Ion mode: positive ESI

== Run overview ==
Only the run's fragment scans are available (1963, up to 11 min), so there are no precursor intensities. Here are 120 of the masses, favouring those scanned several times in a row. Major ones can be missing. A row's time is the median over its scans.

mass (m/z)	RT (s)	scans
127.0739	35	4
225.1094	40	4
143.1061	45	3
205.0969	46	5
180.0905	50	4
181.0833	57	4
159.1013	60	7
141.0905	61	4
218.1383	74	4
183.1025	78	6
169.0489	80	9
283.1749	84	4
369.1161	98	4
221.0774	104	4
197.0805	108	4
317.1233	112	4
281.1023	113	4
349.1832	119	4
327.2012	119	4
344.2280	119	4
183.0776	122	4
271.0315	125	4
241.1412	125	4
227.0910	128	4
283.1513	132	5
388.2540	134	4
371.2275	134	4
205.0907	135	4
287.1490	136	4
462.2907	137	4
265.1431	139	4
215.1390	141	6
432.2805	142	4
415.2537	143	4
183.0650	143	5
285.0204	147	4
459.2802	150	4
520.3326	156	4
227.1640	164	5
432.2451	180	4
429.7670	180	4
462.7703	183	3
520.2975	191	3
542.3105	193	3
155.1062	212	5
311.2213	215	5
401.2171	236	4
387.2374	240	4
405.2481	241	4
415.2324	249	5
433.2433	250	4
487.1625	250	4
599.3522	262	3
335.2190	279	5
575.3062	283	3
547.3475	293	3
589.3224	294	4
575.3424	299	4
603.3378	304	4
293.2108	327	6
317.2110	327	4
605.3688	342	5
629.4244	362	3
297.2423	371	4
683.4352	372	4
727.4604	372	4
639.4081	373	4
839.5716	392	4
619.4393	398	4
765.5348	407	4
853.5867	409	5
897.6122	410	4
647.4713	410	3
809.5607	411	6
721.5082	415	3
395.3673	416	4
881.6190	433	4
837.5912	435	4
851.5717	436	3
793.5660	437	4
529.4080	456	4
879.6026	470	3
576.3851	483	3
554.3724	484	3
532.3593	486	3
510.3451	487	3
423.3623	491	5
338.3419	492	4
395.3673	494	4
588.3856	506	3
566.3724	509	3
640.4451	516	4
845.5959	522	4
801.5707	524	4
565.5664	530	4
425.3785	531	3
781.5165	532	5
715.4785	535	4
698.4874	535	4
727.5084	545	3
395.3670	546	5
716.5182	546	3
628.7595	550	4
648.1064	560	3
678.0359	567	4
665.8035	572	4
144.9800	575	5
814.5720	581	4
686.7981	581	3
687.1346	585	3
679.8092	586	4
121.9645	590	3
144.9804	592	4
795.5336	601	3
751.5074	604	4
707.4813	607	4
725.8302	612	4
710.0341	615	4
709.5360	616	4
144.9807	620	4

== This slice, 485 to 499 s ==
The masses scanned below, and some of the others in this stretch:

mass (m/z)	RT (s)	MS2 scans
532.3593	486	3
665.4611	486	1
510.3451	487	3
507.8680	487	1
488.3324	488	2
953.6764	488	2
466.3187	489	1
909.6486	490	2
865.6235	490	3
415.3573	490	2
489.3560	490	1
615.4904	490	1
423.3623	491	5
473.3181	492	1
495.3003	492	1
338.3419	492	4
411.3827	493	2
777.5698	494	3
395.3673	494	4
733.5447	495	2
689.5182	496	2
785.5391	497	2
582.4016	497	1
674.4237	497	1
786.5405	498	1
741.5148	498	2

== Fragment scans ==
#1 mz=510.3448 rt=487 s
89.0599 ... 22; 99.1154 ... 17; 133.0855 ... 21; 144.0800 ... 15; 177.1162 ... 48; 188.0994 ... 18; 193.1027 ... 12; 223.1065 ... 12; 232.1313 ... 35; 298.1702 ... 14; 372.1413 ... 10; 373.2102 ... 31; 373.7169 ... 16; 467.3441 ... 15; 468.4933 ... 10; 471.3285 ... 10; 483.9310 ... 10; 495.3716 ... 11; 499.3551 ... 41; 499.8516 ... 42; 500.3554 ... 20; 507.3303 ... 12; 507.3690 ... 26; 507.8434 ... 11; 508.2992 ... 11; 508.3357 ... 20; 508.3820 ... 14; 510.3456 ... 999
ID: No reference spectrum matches. Formula: undetermined. Small ions: 144.0800 C10H10N+, 133.0855 C6H13O3+, 89.0599 C4H9O2+. Commonly read as 133.0855 (polyethylene glycol unit), 89.0599 (polyethylene glycol unit), though other structures fit.

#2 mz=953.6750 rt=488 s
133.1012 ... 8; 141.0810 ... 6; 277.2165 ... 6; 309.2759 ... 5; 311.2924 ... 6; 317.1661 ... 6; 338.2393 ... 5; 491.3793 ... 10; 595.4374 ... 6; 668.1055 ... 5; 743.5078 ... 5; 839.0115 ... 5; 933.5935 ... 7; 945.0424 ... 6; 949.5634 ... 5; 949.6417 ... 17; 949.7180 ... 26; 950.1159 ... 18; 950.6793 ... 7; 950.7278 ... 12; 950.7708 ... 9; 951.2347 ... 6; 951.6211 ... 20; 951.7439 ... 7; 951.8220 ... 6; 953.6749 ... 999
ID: Best ion formula, uncertain: C48H98NaO16+. This ion alone may not settle the call.

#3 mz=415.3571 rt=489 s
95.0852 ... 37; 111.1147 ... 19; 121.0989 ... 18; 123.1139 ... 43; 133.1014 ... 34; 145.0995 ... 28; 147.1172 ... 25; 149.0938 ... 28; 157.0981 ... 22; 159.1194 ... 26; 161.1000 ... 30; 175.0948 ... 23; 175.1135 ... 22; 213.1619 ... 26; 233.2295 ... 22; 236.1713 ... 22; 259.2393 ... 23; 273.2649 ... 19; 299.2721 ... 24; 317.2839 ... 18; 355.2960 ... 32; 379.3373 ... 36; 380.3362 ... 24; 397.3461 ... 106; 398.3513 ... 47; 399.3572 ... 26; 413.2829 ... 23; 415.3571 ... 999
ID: Composition C28H47O2+; not identified further.

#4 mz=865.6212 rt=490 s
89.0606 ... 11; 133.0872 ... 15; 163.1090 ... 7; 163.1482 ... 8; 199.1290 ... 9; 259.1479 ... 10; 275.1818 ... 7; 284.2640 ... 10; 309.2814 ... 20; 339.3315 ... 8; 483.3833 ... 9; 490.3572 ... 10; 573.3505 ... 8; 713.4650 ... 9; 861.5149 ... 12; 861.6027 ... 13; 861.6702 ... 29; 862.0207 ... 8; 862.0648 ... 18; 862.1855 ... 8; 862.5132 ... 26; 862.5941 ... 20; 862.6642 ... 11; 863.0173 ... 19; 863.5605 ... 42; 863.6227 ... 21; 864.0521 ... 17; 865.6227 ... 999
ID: Best ion formula, uncertain: C44H90NaO14+. This ion alone may not settle the call.

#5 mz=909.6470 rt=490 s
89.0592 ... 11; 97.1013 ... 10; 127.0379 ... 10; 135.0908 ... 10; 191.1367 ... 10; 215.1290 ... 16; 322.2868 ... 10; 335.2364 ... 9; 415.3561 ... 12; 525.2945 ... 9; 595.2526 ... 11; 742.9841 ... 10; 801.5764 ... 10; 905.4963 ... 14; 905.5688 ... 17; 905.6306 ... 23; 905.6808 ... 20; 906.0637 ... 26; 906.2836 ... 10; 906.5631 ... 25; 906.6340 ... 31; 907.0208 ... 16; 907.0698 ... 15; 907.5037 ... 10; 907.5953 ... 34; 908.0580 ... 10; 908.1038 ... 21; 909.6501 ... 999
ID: Best ion formula, uncertain: C46H94NaO15+. This ion alone may not settle the call.

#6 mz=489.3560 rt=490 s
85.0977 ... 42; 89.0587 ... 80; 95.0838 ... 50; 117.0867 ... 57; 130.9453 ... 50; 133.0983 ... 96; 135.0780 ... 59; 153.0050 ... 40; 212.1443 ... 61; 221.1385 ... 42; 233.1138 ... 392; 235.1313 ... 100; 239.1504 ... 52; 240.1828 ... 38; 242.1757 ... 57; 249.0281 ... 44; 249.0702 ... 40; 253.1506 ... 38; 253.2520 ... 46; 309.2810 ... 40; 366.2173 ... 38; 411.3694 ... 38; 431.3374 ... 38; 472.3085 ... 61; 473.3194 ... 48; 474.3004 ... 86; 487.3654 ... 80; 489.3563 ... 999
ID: Best ion formula, uncertain: C30H49O5+. A better scan would help confirm this.

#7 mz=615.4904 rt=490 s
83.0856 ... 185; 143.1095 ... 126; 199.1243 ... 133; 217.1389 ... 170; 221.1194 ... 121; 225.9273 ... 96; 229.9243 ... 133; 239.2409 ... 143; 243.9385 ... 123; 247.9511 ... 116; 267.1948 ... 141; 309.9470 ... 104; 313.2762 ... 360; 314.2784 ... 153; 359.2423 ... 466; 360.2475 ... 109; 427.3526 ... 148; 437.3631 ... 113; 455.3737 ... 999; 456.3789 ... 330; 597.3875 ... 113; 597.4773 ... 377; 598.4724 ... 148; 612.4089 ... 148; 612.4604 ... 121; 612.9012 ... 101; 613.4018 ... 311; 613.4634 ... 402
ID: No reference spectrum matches. Formula: undetermined. Mass differences fit H2O to 597.4773. Small ions: 83.0856 C6H11+.

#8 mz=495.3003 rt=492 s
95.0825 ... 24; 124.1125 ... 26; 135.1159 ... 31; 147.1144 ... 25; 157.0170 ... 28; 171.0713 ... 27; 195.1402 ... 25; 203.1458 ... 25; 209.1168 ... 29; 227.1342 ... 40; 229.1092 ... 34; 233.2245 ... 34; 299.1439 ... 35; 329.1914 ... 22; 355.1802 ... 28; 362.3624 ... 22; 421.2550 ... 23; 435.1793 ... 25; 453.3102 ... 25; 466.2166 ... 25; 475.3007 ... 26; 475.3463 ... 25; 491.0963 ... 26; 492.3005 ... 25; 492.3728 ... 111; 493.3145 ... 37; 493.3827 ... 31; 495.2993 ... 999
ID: Composition C29H45NaO3P+; not identified further. This ion alone may not settle the call.

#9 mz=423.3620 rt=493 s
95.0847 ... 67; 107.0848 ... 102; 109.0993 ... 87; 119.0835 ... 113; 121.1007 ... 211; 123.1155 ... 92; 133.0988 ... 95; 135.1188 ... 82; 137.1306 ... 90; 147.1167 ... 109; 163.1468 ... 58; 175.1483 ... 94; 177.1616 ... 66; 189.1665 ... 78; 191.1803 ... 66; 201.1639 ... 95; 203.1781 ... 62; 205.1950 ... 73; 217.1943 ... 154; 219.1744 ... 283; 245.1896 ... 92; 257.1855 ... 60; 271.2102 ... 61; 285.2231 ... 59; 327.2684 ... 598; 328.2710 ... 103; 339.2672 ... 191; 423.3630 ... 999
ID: Likely formula C30H46O ([M+H]+, ion C30H47O+). (p = 0.83).
Fragment ions:
95.0847 C7H11+
107.0848 C8H11+
121.1007 C9H13+
123.1155 C9H15+
147.1167 C11H15+
163.1468 C12H19+
175.1483 C13H19+
201.1639 C15H21+
203.1781 C15H23+
205.1950 C15H25+
217.1943 C16H25+
219.1744 C15H23O+
245.1896 C17H25O+ (C13H22 lost)
327.2684 C23H35O+ (C7H12 lost)
339.2672 C24H35O+ (C6H12 lost)
423.3630 C30H47O+ (precursor)

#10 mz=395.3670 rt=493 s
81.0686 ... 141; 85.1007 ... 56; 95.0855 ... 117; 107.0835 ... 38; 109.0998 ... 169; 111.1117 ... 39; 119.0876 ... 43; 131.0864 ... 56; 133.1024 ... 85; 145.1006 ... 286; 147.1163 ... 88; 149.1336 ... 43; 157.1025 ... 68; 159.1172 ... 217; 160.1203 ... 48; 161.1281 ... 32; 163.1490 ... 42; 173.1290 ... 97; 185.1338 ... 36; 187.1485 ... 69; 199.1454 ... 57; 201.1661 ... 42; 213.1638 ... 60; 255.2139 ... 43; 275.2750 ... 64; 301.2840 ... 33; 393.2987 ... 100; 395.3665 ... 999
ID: Composition C29H47+; not identified further. A better scan would help confirm this. (p = 0.95).
Fragment ions:
81.0686 C6H9+
85.1007 C6H13+
95.0855 C7H11+
109.0998 C8H13+
145.1006 C11H13+
147.1163 C11H15+
159.1172 C12H15+
213.1638 C16H21+ (C13H26 lost)
395.3665 C29H47+ (precursor)

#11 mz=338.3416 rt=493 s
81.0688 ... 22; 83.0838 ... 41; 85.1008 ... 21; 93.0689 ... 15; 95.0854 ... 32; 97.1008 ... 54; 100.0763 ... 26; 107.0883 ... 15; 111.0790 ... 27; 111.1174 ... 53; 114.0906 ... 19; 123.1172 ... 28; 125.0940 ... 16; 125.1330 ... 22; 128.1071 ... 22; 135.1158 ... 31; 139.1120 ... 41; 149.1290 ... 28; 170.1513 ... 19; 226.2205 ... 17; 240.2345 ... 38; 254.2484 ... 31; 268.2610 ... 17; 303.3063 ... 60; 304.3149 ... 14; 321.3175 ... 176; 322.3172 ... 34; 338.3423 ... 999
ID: Composition C22H44NO+; not identified further.

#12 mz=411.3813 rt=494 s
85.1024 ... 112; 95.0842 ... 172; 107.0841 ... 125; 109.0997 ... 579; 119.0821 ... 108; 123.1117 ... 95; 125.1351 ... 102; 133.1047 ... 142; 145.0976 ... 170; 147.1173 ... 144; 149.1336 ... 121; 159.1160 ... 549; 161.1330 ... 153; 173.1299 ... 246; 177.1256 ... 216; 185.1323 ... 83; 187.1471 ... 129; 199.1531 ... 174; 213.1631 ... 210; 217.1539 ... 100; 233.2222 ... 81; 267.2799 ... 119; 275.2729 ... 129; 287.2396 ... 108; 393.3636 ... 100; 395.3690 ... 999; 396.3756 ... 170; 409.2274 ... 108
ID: Best ion formula, uncertain: C26H51O3+. A better scan would help confirm this.

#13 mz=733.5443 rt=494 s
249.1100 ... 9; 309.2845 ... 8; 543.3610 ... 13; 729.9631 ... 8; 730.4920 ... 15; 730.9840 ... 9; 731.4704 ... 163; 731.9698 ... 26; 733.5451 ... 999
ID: Best ion formula, uncertain: C38H78NaO11+. This ion alone may not settle the call.

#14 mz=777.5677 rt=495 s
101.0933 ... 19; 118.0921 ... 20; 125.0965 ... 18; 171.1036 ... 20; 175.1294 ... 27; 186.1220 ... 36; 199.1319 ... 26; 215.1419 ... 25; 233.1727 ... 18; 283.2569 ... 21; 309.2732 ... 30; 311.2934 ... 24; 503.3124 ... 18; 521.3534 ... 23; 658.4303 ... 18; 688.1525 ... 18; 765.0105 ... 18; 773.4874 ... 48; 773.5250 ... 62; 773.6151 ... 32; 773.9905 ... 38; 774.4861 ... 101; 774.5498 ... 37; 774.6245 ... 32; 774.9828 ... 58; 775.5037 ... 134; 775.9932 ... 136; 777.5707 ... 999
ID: Best ion formula, uncertain: C40H82NaO12+. This ion alone may not settle the call.

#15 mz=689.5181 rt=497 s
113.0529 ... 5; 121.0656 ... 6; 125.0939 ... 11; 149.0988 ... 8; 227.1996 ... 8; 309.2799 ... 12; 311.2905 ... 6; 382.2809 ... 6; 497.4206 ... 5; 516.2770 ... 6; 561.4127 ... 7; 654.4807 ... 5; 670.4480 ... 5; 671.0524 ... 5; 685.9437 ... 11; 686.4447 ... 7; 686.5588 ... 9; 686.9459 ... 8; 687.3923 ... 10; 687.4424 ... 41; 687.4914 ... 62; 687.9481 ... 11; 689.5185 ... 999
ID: Best ion formula, uncertain: C36H74NaO10+. This ion alone may not settle the call.

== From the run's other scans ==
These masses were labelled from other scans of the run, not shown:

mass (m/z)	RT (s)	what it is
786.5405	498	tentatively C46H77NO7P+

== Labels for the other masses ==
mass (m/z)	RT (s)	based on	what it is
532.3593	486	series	probably an ethoxylated polymer, in a series 44.026 Da apart in neutral mass
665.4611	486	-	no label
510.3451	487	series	probably an ethoxylated polymer, in a series 44.026 Da apart in neutral mass
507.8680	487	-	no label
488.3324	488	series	probably an ethoxylated polymer, in a series 44.026 Da apart in neutral mass
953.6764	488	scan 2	tentatively C48H98NaO16+
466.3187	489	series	probably an ethoxylated polymer, in a series 44.026 Da apart in neutral mass
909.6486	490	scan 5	tentatively C46H94NaO15+
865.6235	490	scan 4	tentatively C44H90NaO14+
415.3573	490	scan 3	probably C28H47O2+
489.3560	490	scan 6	tentatively C30H49O5+
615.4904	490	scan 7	no label
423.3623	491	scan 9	probably C30H46O [M+H]+
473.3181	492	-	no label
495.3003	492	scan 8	probably C29H45NaO3P+
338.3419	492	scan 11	probably C22H44NO+
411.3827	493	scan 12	tentatively C26H51O3+
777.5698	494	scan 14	tentatively C40H82NaO12+
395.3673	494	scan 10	probably C29H47+
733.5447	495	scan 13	tentatively C38H78NaO11+
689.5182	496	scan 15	tentatively C36H74NaO10+
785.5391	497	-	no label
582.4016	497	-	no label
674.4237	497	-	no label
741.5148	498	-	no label